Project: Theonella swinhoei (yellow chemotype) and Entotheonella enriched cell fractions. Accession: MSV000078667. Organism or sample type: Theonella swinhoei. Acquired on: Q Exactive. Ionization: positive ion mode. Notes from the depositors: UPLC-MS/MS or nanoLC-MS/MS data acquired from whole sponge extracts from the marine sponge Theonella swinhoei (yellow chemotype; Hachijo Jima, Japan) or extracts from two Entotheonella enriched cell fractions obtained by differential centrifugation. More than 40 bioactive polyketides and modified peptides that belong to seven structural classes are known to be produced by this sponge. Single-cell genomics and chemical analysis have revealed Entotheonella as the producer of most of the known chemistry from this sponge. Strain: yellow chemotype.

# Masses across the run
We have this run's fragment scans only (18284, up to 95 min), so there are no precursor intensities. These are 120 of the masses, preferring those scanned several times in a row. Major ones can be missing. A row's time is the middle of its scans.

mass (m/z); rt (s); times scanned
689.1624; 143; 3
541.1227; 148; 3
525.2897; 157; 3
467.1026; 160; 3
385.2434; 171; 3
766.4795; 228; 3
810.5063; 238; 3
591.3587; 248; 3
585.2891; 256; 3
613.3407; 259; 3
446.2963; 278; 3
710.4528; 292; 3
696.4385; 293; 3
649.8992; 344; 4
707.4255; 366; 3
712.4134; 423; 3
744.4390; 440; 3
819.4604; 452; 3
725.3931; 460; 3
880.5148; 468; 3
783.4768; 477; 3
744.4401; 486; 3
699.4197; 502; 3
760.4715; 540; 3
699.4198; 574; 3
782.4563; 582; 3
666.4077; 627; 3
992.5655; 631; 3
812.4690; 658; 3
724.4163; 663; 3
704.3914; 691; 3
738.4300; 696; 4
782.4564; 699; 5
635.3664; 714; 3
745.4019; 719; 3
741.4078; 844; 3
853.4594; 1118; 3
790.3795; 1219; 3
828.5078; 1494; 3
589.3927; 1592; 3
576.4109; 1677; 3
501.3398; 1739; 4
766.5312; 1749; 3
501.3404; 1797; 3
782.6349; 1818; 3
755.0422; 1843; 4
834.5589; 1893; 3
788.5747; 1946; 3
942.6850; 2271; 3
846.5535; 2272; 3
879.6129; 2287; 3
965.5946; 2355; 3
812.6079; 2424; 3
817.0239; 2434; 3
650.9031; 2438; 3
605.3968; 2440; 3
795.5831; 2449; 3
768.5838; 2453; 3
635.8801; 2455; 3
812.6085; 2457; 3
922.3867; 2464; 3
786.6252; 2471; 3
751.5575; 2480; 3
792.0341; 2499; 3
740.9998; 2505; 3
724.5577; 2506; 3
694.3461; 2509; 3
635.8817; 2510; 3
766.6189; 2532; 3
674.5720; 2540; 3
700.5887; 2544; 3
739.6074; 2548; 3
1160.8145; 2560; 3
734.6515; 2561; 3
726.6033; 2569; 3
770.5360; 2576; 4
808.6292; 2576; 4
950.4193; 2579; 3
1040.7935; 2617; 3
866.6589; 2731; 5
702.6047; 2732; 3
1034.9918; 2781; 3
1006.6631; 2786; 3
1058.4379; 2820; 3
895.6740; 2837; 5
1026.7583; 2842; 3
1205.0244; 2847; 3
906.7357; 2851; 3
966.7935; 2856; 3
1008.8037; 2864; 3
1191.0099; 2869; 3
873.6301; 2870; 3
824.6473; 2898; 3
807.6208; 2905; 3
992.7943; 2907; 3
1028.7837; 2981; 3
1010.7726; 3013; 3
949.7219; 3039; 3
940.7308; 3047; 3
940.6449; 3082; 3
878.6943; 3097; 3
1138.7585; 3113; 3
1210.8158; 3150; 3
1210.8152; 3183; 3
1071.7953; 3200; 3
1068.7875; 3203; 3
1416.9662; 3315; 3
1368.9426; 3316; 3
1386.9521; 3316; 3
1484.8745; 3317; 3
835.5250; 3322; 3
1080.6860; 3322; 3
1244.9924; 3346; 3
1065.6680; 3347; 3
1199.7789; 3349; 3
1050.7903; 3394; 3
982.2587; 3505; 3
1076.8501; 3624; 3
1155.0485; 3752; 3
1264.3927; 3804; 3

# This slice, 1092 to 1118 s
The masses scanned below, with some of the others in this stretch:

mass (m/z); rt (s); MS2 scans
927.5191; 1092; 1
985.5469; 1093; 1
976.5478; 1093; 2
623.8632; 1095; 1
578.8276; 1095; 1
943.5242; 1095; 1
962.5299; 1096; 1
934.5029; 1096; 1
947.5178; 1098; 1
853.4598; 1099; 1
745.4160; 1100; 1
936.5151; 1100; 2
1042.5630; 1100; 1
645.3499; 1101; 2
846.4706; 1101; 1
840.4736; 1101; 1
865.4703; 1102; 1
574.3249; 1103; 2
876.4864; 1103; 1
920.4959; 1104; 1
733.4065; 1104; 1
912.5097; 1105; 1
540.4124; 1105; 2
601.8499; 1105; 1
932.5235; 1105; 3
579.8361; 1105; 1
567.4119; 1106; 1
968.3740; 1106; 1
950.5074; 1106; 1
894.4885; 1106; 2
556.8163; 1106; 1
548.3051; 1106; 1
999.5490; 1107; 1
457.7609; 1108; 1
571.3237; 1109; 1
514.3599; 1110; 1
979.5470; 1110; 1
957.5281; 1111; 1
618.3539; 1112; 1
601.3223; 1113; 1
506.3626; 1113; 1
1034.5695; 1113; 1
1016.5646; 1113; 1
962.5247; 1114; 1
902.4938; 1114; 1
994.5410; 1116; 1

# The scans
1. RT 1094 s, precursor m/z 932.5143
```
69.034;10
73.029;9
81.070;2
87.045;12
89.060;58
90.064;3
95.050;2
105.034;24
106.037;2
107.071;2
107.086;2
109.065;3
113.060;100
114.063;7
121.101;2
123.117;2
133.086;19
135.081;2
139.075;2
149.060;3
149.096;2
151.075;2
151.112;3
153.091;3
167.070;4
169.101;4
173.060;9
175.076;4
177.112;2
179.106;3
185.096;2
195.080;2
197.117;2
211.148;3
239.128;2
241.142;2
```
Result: Small ions: 89.060 C4H9O2+, 87.045 C4H7O2+, 73.029 C3H5O2+.

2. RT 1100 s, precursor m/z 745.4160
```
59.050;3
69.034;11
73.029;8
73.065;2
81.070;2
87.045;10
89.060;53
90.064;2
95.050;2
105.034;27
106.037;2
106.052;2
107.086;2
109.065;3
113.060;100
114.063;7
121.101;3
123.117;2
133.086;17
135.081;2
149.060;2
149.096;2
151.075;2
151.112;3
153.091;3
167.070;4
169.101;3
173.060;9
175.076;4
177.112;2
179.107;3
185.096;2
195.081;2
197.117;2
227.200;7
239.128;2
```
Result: Small ions: 89.060 C4H9O2+, 87.045 C4H7O2+, 73.029 C3H5O2+. Formula candidates: C41H61O12+ 0.15.

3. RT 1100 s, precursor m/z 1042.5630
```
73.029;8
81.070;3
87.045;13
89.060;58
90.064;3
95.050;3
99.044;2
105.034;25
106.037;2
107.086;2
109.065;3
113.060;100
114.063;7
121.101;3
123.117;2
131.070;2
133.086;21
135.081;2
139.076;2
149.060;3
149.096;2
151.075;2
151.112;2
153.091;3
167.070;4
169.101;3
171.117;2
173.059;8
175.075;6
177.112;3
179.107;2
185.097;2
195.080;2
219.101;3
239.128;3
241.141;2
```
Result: Small ions: 89.060 C4H9O2+, 87.045 C4H7O2+, 73.029 C3H5O2+.

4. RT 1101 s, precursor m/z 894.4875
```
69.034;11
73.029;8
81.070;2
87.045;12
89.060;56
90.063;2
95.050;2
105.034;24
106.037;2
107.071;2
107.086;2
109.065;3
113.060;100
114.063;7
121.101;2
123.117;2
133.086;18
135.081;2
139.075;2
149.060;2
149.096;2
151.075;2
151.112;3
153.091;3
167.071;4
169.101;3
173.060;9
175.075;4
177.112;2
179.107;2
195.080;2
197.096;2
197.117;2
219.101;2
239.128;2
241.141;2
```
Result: Tentative composition C46H72NO16+.
Fragment ions:
69.034: C4H5O+
73.029: C3H5O2+
87.045: C4H7O2+
89.060: C4H9O2+
105.034: C7H5O+
113.060: C6H9O2+
175.075: C11H11O2+

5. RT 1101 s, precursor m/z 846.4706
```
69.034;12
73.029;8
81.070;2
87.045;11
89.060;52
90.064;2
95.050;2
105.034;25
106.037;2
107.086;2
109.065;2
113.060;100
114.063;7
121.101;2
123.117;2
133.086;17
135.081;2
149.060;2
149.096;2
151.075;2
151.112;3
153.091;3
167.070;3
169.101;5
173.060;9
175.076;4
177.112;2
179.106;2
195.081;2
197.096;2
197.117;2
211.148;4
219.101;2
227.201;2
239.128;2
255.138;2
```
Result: Small ions: 89.060 C4H9O2+, 87.045 C4H7O2+, 73.029 C3H5O2+.

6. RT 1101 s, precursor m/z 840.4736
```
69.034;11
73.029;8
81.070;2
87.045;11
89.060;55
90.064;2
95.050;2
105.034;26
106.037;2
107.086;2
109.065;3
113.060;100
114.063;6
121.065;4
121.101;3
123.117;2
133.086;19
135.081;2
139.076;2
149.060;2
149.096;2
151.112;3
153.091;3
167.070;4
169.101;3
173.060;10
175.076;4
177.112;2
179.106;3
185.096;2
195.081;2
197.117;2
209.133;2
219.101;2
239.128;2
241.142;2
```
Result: Small ions: 89.060 C4H9O2+, 87.045 C4H7O2+, 73.029 C3H5O2+.

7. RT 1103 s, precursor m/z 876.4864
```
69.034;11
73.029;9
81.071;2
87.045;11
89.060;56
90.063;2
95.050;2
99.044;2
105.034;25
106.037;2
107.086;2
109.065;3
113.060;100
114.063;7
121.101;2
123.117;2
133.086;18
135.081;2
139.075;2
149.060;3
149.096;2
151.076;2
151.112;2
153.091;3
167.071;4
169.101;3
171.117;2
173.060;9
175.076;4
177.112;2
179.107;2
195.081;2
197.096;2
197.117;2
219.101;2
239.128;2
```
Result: Small ions: 89.060 C4H9O2+, 87.045 C4H7O2+, 73.029 C3H5O2+.

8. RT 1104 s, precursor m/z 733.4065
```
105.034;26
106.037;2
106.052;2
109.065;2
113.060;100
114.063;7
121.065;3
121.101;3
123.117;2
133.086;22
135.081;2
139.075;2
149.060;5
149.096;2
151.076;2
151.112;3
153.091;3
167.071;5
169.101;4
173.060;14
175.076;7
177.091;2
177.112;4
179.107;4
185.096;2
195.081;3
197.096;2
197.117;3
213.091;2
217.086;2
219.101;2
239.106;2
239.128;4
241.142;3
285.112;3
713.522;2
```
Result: Formula candidates: C47H57O7+ 0.09.

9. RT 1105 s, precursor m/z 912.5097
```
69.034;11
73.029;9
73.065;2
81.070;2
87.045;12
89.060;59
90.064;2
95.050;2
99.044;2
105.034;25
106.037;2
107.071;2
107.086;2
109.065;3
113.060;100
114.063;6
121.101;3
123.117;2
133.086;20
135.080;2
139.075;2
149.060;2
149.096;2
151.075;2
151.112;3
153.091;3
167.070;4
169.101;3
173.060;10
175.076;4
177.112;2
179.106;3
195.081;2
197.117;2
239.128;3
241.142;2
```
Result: Small ions: 89.060 C4H9O2+, 87.045 C4H7O2+, 73.029 C3H5O2+.

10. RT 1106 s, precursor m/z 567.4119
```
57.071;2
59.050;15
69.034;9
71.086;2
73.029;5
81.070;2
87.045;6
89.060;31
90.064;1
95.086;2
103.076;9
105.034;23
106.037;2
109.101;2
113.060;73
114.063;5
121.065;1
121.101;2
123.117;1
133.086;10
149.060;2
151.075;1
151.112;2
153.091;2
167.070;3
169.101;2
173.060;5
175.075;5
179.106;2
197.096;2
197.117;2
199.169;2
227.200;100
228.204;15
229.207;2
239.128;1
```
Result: Tentatively CCCCCCCCCCCC(=O)OCCOCCOCCOCCOCCOCCOCCOCCOC or a related isomer (C29H58O10, [M+H]+).
Fragment ions:
59.050: C3H7O+
69.034: C4H5O+
73.029: C3H5O2+
87.045: C4H7O2+
89.060: C4H9O2+
103.076: C5H11O2+
105.034: C7H5O+
113.060: C6H9O2+
175.075: C11H11O2+
227.200: C14H27O2+
Chance of each structure for C29H58O10 [M+H]+:
CCCCCCCCCCCC(=O)OCCOCCOCCOCCOCCOCCOCCOCCOC: 0.39
something else: 0.61

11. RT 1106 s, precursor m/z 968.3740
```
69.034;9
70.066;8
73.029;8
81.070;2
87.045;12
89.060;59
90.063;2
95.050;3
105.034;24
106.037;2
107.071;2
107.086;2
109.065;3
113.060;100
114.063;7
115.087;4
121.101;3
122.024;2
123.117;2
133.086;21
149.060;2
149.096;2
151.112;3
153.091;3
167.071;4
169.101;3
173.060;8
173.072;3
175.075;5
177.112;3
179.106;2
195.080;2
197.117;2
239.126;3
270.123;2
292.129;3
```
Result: Small ions: 89.060 C4H9O2+, 87.045 C4H7O2+, 73.029 C3H5O2+, 70.066 C4H8N+.

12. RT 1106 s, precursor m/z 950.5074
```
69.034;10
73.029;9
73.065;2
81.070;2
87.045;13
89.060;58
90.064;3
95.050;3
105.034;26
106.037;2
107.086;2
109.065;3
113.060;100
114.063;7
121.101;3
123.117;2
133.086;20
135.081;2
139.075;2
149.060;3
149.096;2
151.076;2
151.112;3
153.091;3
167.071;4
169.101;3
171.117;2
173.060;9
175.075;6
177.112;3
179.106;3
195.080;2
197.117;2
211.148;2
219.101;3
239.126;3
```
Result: Small ions: 89.060 C4H9O2+, 87.045 C4H7O2+, 73.029 C3H5O2+.

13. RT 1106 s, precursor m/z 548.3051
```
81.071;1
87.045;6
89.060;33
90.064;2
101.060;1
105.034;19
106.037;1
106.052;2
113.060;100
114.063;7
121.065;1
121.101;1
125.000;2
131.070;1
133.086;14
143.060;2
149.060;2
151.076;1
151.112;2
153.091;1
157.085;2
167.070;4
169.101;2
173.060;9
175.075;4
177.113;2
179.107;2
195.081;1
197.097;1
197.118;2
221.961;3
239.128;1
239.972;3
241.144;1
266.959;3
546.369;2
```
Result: Small ions: 89.060 C4H9O2+, 87.045 C4H7O2+.

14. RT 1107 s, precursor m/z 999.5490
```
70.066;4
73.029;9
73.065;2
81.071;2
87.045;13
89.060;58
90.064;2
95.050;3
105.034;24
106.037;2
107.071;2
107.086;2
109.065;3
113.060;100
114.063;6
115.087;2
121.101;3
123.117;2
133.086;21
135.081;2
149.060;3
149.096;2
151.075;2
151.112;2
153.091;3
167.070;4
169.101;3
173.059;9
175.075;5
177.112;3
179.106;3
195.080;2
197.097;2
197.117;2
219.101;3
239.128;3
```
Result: Small ions: 89.060 C4H9O2+, 87.045 C4H7O2+, 73.029 C3H5O2+.

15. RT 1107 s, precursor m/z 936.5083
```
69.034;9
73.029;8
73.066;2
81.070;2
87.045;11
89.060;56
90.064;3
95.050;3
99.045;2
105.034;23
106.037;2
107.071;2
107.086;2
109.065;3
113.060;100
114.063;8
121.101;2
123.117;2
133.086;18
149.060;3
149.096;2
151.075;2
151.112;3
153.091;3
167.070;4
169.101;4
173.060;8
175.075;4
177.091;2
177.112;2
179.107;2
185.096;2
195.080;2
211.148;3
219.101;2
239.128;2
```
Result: Small ions: 89.060 C4H9O2+, 87.045 C4H7O2+, 73.029 C3H5O2+.

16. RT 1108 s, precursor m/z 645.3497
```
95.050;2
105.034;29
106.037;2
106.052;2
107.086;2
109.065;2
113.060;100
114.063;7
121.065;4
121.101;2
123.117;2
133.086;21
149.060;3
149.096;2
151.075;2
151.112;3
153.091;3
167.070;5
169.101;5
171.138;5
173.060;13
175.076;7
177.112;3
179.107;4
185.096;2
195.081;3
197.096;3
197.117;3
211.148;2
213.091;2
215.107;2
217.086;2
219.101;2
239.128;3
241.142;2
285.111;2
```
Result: Formula candidates: C32H53O13+ 0.16.

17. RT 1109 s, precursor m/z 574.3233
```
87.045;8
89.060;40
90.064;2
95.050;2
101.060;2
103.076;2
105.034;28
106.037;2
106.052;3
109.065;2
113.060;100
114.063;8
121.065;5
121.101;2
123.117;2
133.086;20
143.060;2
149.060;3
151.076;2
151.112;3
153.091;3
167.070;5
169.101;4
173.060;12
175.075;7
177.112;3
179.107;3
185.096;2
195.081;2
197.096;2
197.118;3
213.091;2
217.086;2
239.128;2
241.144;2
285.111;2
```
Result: Tentative composition C28H48NO11+. The call may need more than this one scan.
Fragment ions:
87.045: C4H7O2+
89.060: C4H9O2+
105.034: C7H5O+
113.060: C6H9O2+
121.065: C8H9O+
167.070: C9H11O3+
175.075: C11H11O2+

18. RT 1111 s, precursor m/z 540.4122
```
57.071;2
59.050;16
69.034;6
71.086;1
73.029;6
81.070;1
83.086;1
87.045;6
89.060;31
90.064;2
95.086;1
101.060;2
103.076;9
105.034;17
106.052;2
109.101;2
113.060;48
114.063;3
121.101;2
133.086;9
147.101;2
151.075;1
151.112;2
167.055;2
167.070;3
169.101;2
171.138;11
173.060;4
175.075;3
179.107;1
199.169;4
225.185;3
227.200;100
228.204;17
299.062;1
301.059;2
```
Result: Tentatively CCCCCCCCCCCC(=O)OCCOCCOCCOCCOCCOCCOCCOC or a related isomer (C27H54O9, [M+NH4]+).
Fragment ions:
59.050: C3H7O+
69.034: C4H5O+
73.029: C3H5O2+
87.045: C4H7O2+
89.060: C4H9O2+
103.076: C5H11O2+
105.034: C7H5O+
113.060: C6H9O2+
171.138: C10H19O2+
227.200: C14H27O2+
Chance of each structure for C27H54O9 [M+NH4]+:
CCCCCCCCCCCC(=O)OCCOCCOCCOCCOCCOCCOCCOC: 0.48
something else: 0.52

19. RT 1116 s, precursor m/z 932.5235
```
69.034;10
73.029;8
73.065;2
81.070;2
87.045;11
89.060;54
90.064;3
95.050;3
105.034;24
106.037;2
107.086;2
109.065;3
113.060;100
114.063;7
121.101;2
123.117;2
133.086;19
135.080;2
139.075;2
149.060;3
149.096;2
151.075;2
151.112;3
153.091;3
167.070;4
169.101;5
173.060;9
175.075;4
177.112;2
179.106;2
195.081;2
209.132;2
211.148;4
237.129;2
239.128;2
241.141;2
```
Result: Small ions: 89.060 C4H9O2+, 87.045 C4H7O2+, 73.029 C3H5O2+.

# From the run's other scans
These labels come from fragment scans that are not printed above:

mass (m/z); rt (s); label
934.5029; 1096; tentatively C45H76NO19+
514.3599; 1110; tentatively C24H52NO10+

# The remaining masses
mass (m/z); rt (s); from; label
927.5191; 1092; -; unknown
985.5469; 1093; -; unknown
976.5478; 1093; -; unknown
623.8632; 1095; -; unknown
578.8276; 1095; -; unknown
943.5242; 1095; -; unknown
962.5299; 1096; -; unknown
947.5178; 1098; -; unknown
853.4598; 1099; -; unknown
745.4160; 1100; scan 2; unknown
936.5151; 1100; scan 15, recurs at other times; unknown (perhaps background, or a peak's tail)
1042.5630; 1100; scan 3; unknown
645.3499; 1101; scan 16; unknown
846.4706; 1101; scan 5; unknown
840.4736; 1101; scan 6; unknown
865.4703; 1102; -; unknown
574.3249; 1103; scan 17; tentatively C28H48NO11+
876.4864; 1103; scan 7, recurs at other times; unknown (perhaps background, or a peak's tail)
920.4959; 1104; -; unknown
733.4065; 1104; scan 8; unknown
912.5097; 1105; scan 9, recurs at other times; unknown (perhaps background, or a peak's tail)
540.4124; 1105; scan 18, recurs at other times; tentatively CCCCCCCCCCCC(=O)OCCOCCOCCOCCOCCOCCOCCOC or an isomer, C27H54O9 [M+NH4]+, usually a lab contaminant (perhaps background, or a peak's tail)
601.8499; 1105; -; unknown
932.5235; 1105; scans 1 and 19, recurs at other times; unknown (perhaps background, or a peak's tail)
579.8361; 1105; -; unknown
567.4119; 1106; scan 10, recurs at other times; tentatively CCCCCCCCCCCC(=O)OCCOCCOCCOCCOCCOCCOCCOCCOC or an isomer, C29H58O10 [M+H]+, usually a lab contaminant (perhaps background, or a peak's tail)
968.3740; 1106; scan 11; unknown
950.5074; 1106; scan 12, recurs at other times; unknown (perhaps background, or a peak's tail)
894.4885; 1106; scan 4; tentatively C46H72NO16+
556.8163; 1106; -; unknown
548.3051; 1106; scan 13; unknown
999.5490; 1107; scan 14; unknown
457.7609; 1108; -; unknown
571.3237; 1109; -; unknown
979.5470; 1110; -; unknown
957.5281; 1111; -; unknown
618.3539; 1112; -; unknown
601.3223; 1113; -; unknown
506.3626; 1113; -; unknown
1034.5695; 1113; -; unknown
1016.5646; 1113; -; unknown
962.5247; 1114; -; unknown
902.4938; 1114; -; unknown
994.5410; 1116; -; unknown